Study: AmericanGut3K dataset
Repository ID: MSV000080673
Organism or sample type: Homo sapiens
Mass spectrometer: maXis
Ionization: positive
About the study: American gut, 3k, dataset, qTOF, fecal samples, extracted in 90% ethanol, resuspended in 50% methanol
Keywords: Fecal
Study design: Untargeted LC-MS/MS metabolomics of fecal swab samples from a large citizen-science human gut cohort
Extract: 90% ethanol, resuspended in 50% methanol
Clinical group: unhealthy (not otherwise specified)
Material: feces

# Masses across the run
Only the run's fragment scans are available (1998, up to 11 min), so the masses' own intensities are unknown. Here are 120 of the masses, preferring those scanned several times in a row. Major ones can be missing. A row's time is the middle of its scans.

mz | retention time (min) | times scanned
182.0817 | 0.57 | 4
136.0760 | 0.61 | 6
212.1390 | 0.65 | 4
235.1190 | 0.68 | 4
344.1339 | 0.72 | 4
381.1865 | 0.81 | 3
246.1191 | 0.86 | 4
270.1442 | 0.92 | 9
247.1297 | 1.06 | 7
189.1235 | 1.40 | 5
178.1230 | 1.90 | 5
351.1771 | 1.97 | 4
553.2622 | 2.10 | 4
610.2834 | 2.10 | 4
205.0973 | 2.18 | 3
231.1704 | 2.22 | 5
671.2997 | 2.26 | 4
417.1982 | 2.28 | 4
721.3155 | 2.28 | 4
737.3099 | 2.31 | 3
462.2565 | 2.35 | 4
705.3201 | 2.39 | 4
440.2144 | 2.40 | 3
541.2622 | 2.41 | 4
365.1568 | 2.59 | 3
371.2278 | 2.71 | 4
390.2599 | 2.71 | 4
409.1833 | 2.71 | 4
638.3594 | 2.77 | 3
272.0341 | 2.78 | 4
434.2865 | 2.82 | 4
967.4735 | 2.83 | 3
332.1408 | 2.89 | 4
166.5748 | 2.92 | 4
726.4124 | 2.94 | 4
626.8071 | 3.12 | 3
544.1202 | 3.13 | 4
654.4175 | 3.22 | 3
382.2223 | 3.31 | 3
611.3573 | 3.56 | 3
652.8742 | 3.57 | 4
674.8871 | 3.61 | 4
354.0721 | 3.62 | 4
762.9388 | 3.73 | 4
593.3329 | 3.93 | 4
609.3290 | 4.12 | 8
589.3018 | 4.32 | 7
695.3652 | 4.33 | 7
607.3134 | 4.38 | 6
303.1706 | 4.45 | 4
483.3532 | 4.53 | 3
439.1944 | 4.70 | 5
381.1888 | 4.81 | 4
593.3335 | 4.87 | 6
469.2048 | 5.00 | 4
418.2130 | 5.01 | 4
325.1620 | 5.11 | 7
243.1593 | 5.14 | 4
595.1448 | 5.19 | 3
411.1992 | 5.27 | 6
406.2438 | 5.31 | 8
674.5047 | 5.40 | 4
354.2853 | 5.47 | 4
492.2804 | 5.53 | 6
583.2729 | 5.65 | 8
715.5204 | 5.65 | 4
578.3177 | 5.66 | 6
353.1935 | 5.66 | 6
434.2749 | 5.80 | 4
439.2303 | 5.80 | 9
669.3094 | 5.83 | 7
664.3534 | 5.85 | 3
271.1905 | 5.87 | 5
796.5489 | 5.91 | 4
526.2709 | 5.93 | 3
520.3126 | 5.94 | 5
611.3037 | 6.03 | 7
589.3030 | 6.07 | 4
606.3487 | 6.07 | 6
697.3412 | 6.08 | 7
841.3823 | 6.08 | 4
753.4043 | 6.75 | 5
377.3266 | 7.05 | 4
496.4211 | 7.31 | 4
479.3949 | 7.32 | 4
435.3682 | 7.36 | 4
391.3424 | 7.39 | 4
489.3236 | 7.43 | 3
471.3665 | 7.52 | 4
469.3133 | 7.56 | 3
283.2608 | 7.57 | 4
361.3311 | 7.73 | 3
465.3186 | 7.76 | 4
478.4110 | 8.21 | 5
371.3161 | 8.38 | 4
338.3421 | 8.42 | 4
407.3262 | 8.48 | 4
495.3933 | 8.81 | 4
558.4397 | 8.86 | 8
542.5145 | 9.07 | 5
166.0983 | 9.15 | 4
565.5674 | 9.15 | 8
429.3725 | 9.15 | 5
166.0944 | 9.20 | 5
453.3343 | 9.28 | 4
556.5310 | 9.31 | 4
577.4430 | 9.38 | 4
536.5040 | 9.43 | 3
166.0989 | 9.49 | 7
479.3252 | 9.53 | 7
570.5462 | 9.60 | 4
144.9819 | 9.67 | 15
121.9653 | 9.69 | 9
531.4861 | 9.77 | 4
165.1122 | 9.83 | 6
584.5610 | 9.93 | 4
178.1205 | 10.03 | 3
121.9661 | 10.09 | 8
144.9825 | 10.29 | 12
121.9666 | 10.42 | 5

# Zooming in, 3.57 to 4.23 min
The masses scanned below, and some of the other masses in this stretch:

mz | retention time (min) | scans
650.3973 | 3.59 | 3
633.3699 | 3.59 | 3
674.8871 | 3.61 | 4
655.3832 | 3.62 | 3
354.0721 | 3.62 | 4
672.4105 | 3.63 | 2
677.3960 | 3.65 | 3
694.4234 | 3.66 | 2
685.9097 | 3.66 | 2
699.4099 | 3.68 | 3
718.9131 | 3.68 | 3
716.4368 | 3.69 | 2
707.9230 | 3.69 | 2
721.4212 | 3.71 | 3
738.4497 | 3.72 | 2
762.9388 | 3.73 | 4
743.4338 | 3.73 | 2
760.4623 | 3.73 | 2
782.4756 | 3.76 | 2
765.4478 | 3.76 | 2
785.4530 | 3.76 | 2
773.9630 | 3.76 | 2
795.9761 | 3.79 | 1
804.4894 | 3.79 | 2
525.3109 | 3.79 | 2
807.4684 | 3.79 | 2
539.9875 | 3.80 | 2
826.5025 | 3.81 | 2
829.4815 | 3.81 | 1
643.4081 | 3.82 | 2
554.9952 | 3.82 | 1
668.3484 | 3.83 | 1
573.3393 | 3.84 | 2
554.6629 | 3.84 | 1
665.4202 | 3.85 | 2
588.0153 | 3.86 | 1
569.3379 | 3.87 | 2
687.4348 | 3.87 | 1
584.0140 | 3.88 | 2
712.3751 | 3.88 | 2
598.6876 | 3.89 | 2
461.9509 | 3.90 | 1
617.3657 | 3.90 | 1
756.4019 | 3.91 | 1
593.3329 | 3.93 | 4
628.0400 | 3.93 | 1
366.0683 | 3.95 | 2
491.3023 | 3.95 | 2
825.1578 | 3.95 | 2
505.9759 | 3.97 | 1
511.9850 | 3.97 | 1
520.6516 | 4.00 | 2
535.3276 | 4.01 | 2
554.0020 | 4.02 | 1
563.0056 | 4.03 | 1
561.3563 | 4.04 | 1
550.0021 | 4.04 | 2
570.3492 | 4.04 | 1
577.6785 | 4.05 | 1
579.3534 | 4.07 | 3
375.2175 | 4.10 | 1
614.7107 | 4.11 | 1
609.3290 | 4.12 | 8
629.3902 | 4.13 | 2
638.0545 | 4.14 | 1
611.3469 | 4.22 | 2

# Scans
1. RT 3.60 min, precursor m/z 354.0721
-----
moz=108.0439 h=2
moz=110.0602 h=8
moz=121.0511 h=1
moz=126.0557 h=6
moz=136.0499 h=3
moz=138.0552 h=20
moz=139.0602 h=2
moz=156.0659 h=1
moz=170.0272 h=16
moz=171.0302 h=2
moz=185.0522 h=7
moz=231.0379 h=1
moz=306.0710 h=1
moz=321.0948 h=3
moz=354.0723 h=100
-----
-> [M+H]+ of 4'-O-Demethyl pantoprazole sulfide (C15H13F2N3O3S); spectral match. c1(CSc2nc3ccc(OC(F)F)cc3[nH]2)[nH]ccc(=O)c1OC.
Fragment ions: m/z 108.0439 C6H6NO+ | m/z 185.0522 C8H7F2N2O+ (*c1nc2ccc(OC(F)F)cc2[nH]1) | m/z 231.0379 C12H8FN2S+ | m/z 354.0723 C15H14F2N3O3S+ precursor

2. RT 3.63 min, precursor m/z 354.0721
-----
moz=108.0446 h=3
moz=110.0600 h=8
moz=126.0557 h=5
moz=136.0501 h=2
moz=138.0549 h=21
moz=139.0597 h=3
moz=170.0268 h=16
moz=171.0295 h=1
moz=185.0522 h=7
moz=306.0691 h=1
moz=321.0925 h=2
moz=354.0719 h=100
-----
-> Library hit: 4'-O-Demethyl pantoprazole sulfide; C15H13F2N3O3S; [M+H]+; COc1c(CSc2nc3ccc(OC(F)F)cc3[nH]2)[nH]ccc1=O. Stereochemistry is not determined.
Fragment ions: m/z 110.0600 C6H8NO+ | m/z 138.0549 C7H8NO2+ (*Cc1[nH]ccc(=O)c1OC) | m/z 170.0268 C7H8NO2S+ (*SCc1[nH]ccc(=O)c1OC) | m/z 185.0522 C8H7F2N2O+ (*c1nc2ccc(OC(F)F)cc2[nH]1) | m/z 306.0691 C14H10F2N3O3+ | m/z 354.0719 C15H14F2N3O3S+ precursor

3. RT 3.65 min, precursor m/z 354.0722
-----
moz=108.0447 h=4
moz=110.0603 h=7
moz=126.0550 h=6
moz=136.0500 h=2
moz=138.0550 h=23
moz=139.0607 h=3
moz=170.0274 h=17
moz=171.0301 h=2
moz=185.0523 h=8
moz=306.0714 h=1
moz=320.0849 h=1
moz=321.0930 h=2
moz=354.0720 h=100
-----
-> Putatively 4'-O-Demethyl pantoprazole sulfide (C15H13F2N3O3S, [M+H]+): O(C)c1c(CSc2nc3ccc(OC(F)F)cc3[nH]2)[nH]ccc1=O.
Fragment ions: m/z 126.0550 C6H8NO2+ (*c1[nH]ccc(=O)c1OC) | m/z 138.0550 C7H8NO2+ (*Cc1[nH]ccc(=O)c1OC) | m/z 185.0523 C8H7F2N2O+ (*c1nc2ccc(OC(F)F)cc2[nH]1) | m/z 320.0849 C15H12F2N3O3+ | m/z 321.0930 C15H13F2N3O3+• | m/z 354.0720 C15H14F2N3O3S+ precursor

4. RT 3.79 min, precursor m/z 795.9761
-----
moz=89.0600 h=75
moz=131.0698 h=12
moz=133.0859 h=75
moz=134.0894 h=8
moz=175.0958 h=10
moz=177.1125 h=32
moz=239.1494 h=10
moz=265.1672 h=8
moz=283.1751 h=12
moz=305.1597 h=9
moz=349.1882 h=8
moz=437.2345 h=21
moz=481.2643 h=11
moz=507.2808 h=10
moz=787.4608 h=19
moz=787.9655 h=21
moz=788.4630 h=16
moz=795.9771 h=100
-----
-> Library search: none. No confident formula. Low-mass fragments fit 89.0600 C4H9O2+.

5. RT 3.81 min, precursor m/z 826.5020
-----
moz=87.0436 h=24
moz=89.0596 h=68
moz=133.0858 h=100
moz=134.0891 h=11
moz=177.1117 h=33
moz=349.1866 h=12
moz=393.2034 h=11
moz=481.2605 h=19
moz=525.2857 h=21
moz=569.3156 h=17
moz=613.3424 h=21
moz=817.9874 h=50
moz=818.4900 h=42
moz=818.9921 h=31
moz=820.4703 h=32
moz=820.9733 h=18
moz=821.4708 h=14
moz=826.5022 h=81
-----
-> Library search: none. No confident formula. Low-mass fragments fit 89.0596 C4H9O2+, 87.0436 C4H7O2+.

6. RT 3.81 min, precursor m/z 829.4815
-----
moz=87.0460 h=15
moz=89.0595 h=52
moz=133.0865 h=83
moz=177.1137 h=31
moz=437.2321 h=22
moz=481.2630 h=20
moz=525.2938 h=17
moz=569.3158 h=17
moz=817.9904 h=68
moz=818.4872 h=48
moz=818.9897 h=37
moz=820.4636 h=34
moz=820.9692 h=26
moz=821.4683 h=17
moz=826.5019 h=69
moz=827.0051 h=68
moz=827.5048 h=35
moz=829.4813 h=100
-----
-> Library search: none. No confident formula. Low-mass fragments fit 89.0595 C4H9O2+.

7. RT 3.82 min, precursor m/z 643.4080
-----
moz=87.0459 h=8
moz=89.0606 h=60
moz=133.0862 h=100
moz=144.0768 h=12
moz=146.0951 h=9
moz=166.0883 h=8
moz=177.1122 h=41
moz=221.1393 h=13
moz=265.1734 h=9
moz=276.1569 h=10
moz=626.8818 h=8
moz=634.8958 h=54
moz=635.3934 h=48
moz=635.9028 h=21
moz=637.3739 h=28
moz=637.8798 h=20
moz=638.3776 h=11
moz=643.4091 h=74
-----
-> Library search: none. No confident formula. Low-mass fragments fit 144.0768 C5H10N3O2+.

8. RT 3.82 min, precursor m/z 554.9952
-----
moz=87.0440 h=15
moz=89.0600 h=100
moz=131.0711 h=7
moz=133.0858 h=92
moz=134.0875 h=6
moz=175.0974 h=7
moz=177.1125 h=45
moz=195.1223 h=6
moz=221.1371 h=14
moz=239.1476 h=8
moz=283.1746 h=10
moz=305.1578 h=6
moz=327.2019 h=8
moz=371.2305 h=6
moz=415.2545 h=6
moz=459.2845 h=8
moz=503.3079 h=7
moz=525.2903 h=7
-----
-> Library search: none. No confident formula. Low-mass fragments fit 89.0600 C4H9O2+, 87.0440 C4H7O2+.

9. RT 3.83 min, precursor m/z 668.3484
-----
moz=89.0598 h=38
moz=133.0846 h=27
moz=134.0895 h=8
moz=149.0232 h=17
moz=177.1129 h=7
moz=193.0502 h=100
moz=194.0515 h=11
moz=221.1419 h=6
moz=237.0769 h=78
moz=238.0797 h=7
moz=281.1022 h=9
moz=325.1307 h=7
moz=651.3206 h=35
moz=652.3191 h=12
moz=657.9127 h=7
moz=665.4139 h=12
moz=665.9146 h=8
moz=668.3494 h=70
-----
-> C30H54NO15+; most likely C30H50O15 as [M+NH4]+. No structure assigned. (p = 0.93). Likely class: Benzene and substituted derivatives.
Fragment ions: m/z 89.0598 C4H9O2+ | m/z 149.0232 C8H5O3+ | m/z 177.1129 C8H17O4+ | m/z 193.0502 C10H9O4+ | m/z 281.1022 C14H17O6+ | m/z 651.3206 C30H51O15+ | m/z 652.3191 C29H50NO15+ | m/z 668.3494 C30H54NO15+ precursor

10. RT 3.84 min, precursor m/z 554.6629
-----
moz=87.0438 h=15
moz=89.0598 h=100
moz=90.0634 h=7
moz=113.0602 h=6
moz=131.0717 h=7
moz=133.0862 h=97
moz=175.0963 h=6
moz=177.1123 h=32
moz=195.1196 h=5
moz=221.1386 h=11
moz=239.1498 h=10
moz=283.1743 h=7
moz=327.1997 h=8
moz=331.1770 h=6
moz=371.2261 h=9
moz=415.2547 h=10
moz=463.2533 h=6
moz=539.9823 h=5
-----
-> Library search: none. No confident formula. Low-mass fragments fit 113.0602 C6H9O2+, 89.0598 C4H9O2+, 87.0438 C4H7O2+.

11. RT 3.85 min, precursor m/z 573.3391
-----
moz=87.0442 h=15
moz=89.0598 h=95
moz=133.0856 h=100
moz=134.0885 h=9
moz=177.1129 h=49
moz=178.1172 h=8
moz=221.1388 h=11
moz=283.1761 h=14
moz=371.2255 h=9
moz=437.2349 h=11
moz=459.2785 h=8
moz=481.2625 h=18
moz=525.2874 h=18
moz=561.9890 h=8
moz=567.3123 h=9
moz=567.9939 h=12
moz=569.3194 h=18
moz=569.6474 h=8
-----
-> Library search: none. No confident formula. Low-mass fragments fit 89.0598 C4H9O2+, 87.0442 C4H7O2+.

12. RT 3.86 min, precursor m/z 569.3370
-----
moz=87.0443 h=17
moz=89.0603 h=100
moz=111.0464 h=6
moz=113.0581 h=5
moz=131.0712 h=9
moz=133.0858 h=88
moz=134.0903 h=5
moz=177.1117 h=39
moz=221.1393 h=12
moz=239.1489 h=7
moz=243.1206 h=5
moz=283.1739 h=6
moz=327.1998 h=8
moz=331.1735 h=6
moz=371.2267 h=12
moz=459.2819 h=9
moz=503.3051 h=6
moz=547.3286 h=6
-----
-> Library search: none. No confident formula. Low-mass fragments fit 89.0603 C4H9O2+, 87.0443 C4H7O2+.

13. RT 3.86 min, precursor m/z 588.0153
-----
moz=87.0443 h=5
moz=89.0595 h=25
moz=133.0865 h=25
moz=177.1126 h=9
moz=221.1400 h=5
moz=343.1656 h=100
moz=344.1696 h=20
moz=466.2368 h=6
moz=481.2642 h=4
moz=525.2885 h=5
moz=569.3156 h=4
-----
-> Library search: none. No confident formula. Low-mass fragments fit 89.0595 C4H9O2+.

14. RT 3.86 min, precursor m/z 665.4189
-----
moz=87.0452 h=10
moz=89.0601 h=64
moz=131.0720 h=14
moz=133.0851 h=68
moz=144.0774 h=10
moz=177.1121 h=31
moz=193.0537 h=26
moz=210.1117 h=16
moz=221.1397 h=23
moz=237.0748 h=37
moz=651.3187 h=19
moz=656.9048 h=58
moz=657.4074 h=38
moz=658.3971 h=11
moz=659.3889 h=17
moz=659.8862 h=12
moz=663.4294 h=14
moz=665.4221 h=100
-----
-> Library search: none. No confident formula. Low-mass fragments fit 89.0601 C4H9O2+.

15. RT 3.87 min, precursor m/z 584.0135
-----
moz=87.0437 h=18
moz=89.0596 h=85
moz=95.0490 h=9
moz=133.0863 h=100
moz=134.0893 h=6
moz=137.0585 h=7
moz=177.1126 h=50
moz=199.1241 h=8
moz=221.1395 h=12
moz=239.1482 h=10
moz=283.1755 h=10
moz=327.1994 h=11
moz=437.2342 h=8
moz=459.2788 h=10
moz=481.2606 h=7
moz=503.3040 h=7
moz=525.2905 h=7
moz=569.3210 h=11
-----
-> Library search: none. No confident formula. Low-mass fragments fit 95.0490 C6H7O+, 89.0596 C4H9O2+, 87.0437 C4H7O2+.

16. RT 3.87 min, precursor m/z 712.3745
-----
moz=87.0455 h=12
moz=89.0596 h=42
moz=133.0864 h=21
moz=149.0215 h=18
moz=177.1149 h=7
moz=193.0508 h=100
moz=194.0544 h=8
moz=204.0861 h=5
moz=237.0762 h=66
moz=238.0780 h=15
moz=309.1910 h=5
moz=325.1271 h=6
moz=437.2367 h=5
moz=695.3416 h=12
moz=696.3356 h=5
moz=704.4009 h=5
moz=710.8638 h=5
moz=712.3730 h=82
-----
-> Tentative composition C32H58NO16+. This scan alone may not settle the call.

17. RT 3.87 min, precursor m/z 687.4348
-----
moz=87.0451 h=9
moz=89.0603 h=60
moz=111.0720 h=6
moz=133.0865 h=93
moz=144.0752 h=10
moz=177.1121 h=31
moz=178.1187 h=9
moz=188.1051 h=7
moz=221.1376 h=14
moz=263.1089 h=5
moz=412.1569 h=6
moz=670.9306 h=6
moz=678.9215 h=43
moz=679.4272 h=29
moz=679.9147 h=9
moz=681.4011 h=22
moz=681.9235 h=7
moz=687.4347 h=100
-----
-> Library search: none. No confident formula. Low-mass fragments fit 89.0603 C4H9O2+.

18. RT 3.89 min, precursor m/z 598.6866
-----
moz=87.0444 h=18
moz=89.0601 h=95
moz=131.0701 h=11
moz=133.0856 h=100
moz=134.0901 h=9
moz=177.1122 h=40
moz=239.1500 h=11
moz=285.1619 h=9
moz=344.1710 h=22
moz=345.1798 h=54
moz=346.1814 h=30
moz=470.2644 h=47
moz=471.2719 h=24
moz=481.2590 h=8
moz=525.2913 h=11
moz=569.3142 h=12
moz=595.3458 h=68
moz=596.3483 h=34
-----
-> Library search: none. No confident formula. Low-mass fragments fit 131.0701 C6H11O3+, 89.0601 C4H9O2+, 87.0444 C4H7O2+.

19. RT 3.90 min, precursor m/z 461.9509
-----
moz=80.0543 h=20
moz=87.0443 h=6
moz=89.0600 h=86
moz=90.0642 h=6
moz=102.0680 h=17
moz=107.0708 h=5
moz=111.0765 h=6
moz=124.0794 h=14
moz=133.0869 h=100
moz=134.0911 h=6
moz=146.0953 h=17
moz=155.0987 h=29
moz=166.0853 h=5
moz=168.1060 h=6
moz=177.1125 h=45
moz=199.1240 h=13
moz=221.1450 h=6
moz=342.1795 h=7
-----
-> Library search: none. No confident formula. Low-mass fragments fit 107.0708 C4H11O3+, 89.0600 C4H9O2+, 87.0443 C4H7O2+.

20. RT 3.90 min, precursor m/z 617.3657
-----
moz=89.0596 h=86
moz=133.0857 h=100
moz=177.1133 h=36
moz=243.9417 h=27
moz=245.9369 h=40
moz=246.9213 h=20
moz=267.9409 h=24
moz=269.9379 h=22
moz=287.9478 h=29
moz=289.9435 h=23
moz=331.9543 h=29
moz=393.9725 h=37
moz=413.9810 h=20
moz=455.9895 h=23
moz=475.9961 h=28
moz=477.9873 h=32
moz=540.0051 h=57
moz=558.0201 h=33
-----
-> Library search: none. No confident formula. Low-mass fragments fit 89.0596 C4H9O2+.

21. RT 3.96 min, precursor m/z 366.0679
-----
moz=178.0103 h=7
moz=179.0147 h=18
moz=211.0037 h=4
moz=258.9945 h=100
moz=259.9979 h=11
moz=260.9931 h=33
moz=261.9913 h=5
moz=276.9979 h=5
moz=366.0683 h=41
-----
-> Formula C16H16ClN3O3S, ion [M+H]+. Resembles metolazone (Cc1ccccc1N1C(=O)c2cc(S(N)(=O)=O)c(Cl)cc2NC1C) but not peak for peak; possibly an isomer. Compound class: Organoheterocyclic compounds > Diazanaphthalenes.
Fragment ions: m/z 179.0147 C7H5N3OS+• | m/z 258.9945 C9H8ClN2O3S+ | m/z 366.0683 C16H17ClN3O3S+ precursor

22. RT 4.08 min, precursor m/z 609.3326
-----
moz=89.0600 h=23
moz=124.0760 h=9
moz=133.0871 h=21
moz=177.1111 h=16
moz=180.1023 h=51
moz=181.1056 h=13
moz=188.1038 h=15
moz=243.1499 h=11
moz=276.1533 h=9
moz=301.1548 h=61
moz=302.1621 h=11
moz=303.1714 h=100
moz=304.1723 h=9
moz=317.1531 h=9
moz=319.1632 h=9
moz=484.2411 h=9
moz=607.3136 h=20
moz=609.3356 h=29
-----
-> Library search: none. Candidate ion formulas, none certain: C30H49N4O7S+ 0.12. Low-mass fragments fit 124.0760 C7H10NO+, 89.0600 C4H9O2+.

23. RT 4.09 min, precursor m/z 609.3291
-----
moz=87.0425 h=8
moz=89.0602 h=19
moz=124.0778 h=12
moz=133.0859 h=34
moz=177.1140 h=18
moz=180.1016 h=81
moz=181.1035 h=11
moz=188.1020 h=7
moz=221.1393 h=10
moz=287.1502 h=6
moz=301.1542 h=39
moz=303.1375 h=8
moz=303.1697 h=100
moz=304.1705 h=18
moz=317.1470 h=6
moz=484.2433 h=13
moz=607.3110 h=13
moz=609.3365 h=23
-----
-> C33H45N4O7+; most likely C33H44N4O7 as [M+H]+. No structure assigned. (p = 0.90). Likely class: Tetrapyrroles and derivatives.
Possible structures for C33H44N4O7 [M+H]+ (probability): CCC1=C(C)C(Cc2[nH]c(Cc3[nH]c(CC4NC(=O)C(C)=C4CCO)c(C)c3CCC(=O)O)c(CCC(=O)O)c2C)NC1=O 0.12 | CCC1C(=O)NC(Cc2[nH]c(Cc3[nH]c(C=C4NC(=O)C(C)C4CC)c(C)c3CCC(=O)O)c(CCC(=O)O)c2C)C1=CO 0.03 | none of these 0.85
Fragment ions: m/z 180.1016 C10H14NO2+ | m/z 188.1020 C7H14N3O3+ | m/z 287.1502 C15H19N4O2+ | m/z 301.1542 C17H21N2O3+ | m/z 303.1375 C21H19O2+ | m/z 303.1697 C17H23N2O3+ | m/z 484.2433 C26H34N3O6+

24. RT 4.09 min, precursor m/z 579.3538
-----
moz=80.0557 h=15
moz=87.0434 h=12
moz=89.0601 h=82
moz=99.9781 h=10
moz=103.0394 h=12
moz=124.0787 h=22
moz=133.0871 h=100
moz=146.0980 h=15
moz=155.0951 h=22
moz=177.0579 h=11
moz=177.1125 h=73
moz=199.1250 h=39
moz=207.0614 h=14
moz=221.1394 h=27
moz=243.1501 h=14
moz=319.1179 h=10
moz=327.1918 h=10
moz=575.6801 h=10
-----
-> Tentative composition C32H51O9+.

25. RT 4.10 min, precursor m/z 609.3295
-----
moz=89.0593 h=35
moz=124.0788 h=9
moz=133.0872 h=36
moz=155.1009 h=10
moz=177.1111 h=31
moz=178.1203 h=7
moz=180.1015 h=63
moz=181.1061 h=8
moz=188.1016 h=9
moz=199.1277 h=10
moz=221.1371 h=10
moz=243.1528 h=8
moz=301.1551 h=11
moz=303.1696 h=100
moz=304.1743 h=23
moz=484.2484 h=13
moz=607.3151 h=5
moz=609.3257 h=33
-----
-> C33H45N4O7+; most likely C33H44N4O7 as [M+H]+. No structure assigned. (p = 0.79). Likely class: Tetrapyrroles and derivatives.
Fragment ions: m/z 180.1015 C10H14NO2+ | m/z 301.1551 C17H21N2O3+ | m/z 303.1696 C17H23N2O3+ | m/z 484.2484 C31H34NO4+ | m/z 609.3257 C33H45N4O7+ precursor

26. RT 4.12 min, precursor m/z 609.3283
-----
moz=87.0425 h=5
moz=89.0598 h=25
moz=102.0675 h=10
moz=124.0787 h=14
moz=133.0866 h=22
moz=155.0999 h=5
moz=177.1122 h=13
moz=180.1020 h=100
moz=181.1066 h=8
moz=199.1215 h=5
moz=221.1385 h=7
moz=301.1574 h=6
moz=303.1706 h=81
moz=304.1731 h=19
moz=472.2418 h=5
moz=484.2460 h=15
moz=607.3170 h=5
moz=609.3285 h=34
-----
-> C33H45N4O7+; most likely C33H44N4O7 as [M+H]+. No structure assigned. (p = 0.79). Likely class: Tetrapyrroles and derivatives.
Fragment ions: m/z 180.1020 C10H14NO2+ | m/z 303.1706 C17H23N2O3+ | m/z 609.3285 C33H45N4O7+ precursor

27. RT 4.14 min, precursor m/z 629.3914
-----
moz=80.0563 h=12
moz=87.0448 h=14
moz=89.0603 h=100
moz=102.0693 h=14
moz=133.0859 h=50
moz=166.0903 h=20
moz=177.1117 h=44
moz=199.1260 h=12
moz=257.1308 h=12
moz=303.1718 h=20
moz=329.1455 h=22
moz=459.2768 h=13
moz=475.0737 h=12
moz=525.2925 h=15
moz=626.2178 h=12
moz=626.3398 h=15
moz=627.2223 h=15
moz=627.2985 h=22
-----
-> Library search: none. No confident formula. Low-mass fragments fit 89.0603 C4H9O2+.

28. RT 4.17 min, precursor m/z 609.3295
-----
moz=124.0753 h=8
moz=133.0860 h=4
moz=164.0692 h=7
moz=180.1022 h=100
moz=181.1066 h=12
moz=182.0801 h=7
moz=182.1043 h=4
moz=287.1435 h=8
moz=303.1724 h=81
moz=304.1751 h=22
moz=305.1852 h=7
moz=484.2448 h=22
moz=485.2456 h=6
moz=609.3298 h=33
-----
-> C33H45N4O7+; most likely C33H44N4O7 as [M+H]+. No structure assigned. (p = 0.83). Likely class: Tetrapyrroles and derivatives.
Fragment ions: m/z 124.0753 C7H10NO+ | m/z 180.1022 C10H14NO2+ | m/z 287.1435 C21H19O+ | m/z 303.1724 C20H21N3+• | m/z 305.1852 C17H25N2O3+ | m/z 484.2448 C26H34N3O6+ | m/z 609.3298 C33H45N4O7+ precursor

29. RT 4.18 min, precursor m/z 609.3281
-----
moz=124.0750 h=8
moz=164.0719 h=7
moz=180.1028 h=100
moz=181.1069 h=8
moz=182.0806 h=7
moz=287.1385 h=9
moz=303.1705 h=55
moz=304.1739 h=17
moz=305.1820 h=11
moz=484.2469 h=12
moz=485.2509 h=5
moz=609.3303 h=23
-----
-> C33H45N4O7+; most likely C33H44N4O7 as [M+H]+. No structure assigned. (p = 0.84). Likely class: Tetrapyrroles and derivatives.
Fragment ions: m/z 124.0750 C7H10NO+ | m/z 180.1028 C10H14NO2+ | m/z 182.0806 C9H12NO3+ | m/z 287.1385 C16H19N2O3+ | m/z 303.1705 C17H23N2O3+ | m/z 305.1820 C12H25N4O5+ | m/z 484.2469 C31H34NO4+ | m/z 609.3303 C33H45N4O7+ precursor

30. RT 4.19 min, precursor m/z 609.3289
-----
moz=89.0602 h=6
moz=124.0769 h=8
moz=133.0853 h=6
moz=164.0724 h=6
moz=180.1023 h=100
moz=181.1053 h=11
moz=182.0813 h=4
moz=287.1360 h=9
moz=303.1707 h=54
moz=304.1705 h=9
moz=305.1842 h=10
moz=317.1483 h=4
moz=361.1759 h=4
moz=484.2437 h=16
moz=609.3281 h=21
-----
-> C33H45N4O7+; most likely C33H44N4O7 as [M+H]+. No structure assigned. (p = 0.84). Likely class: Tetrapyrroles and derivatives.
Fragment ions: m/z 180.1023 C10H14NO2+ | m/z 182.0813 C9H12NO3+ | m/z 303.1707 C17H23N2O3+ | m/z 304.1705 C21H22NO+ | m/z 317.1483 C17H21N2O4+ | m/z 361.1759 C19H25N2O5+ | m/z 484.2437 C26H34N3O6+ | m/z 609.3281 C33H45N4O7+ precursor

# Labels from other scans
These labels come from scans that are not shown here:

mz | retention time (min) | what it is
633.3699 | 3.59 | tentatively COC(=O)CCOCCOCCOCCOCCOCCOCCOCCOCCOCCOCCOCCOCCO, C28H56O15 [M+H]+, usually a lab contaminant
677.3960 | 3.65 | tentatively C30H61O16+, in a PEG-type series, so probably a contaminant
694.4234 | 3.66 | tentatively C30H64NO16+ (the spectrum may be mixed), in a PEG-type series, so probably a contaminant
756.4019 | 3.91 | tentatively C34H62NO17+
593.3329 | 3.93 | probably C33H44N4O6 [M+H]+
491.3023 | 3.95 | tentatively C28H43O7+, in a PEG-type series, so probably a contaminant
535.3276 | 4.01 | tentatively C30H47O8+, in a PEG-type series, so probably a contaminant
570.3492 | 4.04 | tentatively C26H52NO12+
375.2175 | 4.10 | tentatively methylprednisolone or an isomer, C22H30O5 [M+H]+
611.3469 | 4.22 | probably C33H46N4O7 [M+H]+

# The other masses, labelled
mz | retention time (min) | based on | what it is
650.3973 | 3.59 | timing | probably [M+NH4]+ of the molecule that gives 633.3699 (C28H56O15), usually a lab contaminant
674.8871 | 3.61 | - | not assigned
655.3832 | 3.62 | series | probably a PEG-type polymer or detergent, in a series 44.026 Da apart in neutral mass
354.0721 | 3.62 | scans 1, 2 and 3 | putatively 4'-O-Demethyl pantoprazole sulfide, C15H13F2N3O3S [M+H]+
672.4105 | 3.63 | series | probably a PEG-type polymer or detergent, in a series 44.026 Da apart in neutral mass
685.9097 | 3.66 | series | probably a PEG-type polymer or detergent, in a series 44.026 Da apart in neutral mass
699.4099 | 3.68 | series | probably a PEG-type polymer or detergent, in a series 44.026 Da apart in neutral mass
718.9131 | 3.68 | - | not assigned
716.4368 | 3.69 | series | probably a PEG-type polymer or detergent, in a series 44.026 Da apart in neutral mass
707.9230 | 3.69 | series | probably a PEG-type polymer or detergent, in a series 44.026 Da apart in neutral mass
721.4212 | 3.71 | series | probably a PEG-type polymer or detergent, in a series 44.026 Da apart in neutral mass
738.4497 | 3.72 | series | probably a PEG-type polymer or detergent, in a series 44.026 Da apart in neutral mass
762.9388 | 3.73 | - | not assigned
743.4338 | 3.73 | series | probably a PEG-type polymer or detergent, in a series 44.026 Da apart in neutral mass
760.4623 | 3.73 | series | probably a PEG-type polymer or detergent, in a series 44.026 Da apart in neutral mass
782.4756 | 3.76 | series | probably a PEG-type polymer or detergent, in a series 44.026 Da apart in neutral mass
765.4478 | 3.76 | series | probably a PEG-type polymer or detergent, in a series 44.026 Da apart in neutral mass
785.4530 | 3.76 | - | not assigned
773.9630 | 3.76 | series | probably a PEG-type polymer or detergent, in a series 44.026 Da apart in neutral mass
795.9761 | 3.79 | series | probably a PEG-type polymer or detergent, in a series 44.026 Da apart in neutral mass
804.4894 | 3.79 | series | probably a PEG-type polymer or detergent, in a series 44.026 Da apart in neutral mass
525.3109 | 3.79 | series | probably a PEG-type polymer or detergent, in a series 44.026 Da apart in neutral mass
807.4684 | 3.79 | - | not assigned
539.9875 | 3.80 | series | probably a PEG-type polymer or detergent, in a series 44.026 Da apart in neutral mass
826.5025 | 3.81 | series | probably a PEG-type polymer or detergent, in a series 44.026 Da apart in neutral mass
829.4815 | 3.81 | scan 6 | not assigned
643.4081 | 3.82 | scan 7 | not assigned
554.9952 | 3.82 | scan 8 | not assigned
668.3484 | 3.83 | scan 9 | probably C30H50O15 [M+NH4]+
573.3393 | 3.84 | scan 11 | not assigned
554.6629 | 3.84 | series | probably a PEG-type polymer or detergent, in a series 44.026 Da apart in neutral mass
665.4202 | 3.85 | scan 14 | not assigned
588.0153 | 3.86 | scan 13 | not assigned
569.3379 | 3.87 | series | probably a PEG-type polymer or detergent, in a series 44.026 Da apart in neutral mass
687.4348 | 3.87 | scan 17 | not assigned
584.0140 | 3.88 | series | probably a PEG-type polymer or detergent, in a series 44.026 Da apart in neutral mass
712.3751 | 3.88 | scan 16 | tentatively C32H58NO16+
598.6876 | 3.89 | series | probably a PEG-type polymer or detergent, in a series 44.026 Da apart in neutral mass
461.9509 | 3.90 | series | probably a PEG-type polymer or detergent, in a series 44.026 Da apart in neutral mass
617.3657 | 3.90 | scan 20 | not assigned
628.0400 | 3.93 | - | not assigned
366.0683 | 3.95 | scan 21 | tentatively metolazone or an isomer, C16H16ClN3O3S [M+H]+
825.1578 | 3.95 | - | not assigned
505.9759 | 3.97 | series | probably a PEG-type polymer or detergent, in a series 44.026 Da apart in neutral mass
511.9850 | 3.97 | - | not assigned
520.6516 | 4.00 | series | probably a PEG-type polymer or detergent, in a series 44.026 Da apart in neutral mass
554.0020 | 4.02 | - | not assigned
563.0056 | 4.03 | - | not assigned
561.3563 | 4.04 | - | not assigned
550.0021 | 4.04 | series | probably a PEG-type polymer or detergent, in a series 44.026 Da apart in neutral mass
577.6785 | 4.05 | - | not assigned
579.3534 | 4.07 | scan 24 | tentatively C32H51O9+
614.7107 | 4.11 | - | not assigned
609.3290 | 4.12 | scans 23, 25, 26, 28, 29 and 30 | probably C33H44N4O7 [M+H]+
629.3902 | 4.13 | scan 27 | not assigned
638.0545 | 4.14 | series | probably a PEG-type polymer or detergent, in a series 44.026 Da apart in neutral mass

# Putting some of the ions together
- At 3.59 min, 2 masses probably come from one molecule, tentatively COC(=O)CCOCCOCCOCCOCCOCCOCCOCCOCCOCCOCCOCCOCCO (C28H56O15), usually a lab contaminant: 633.3699 [M+H]+ and 650.3973 [M+NH4]+.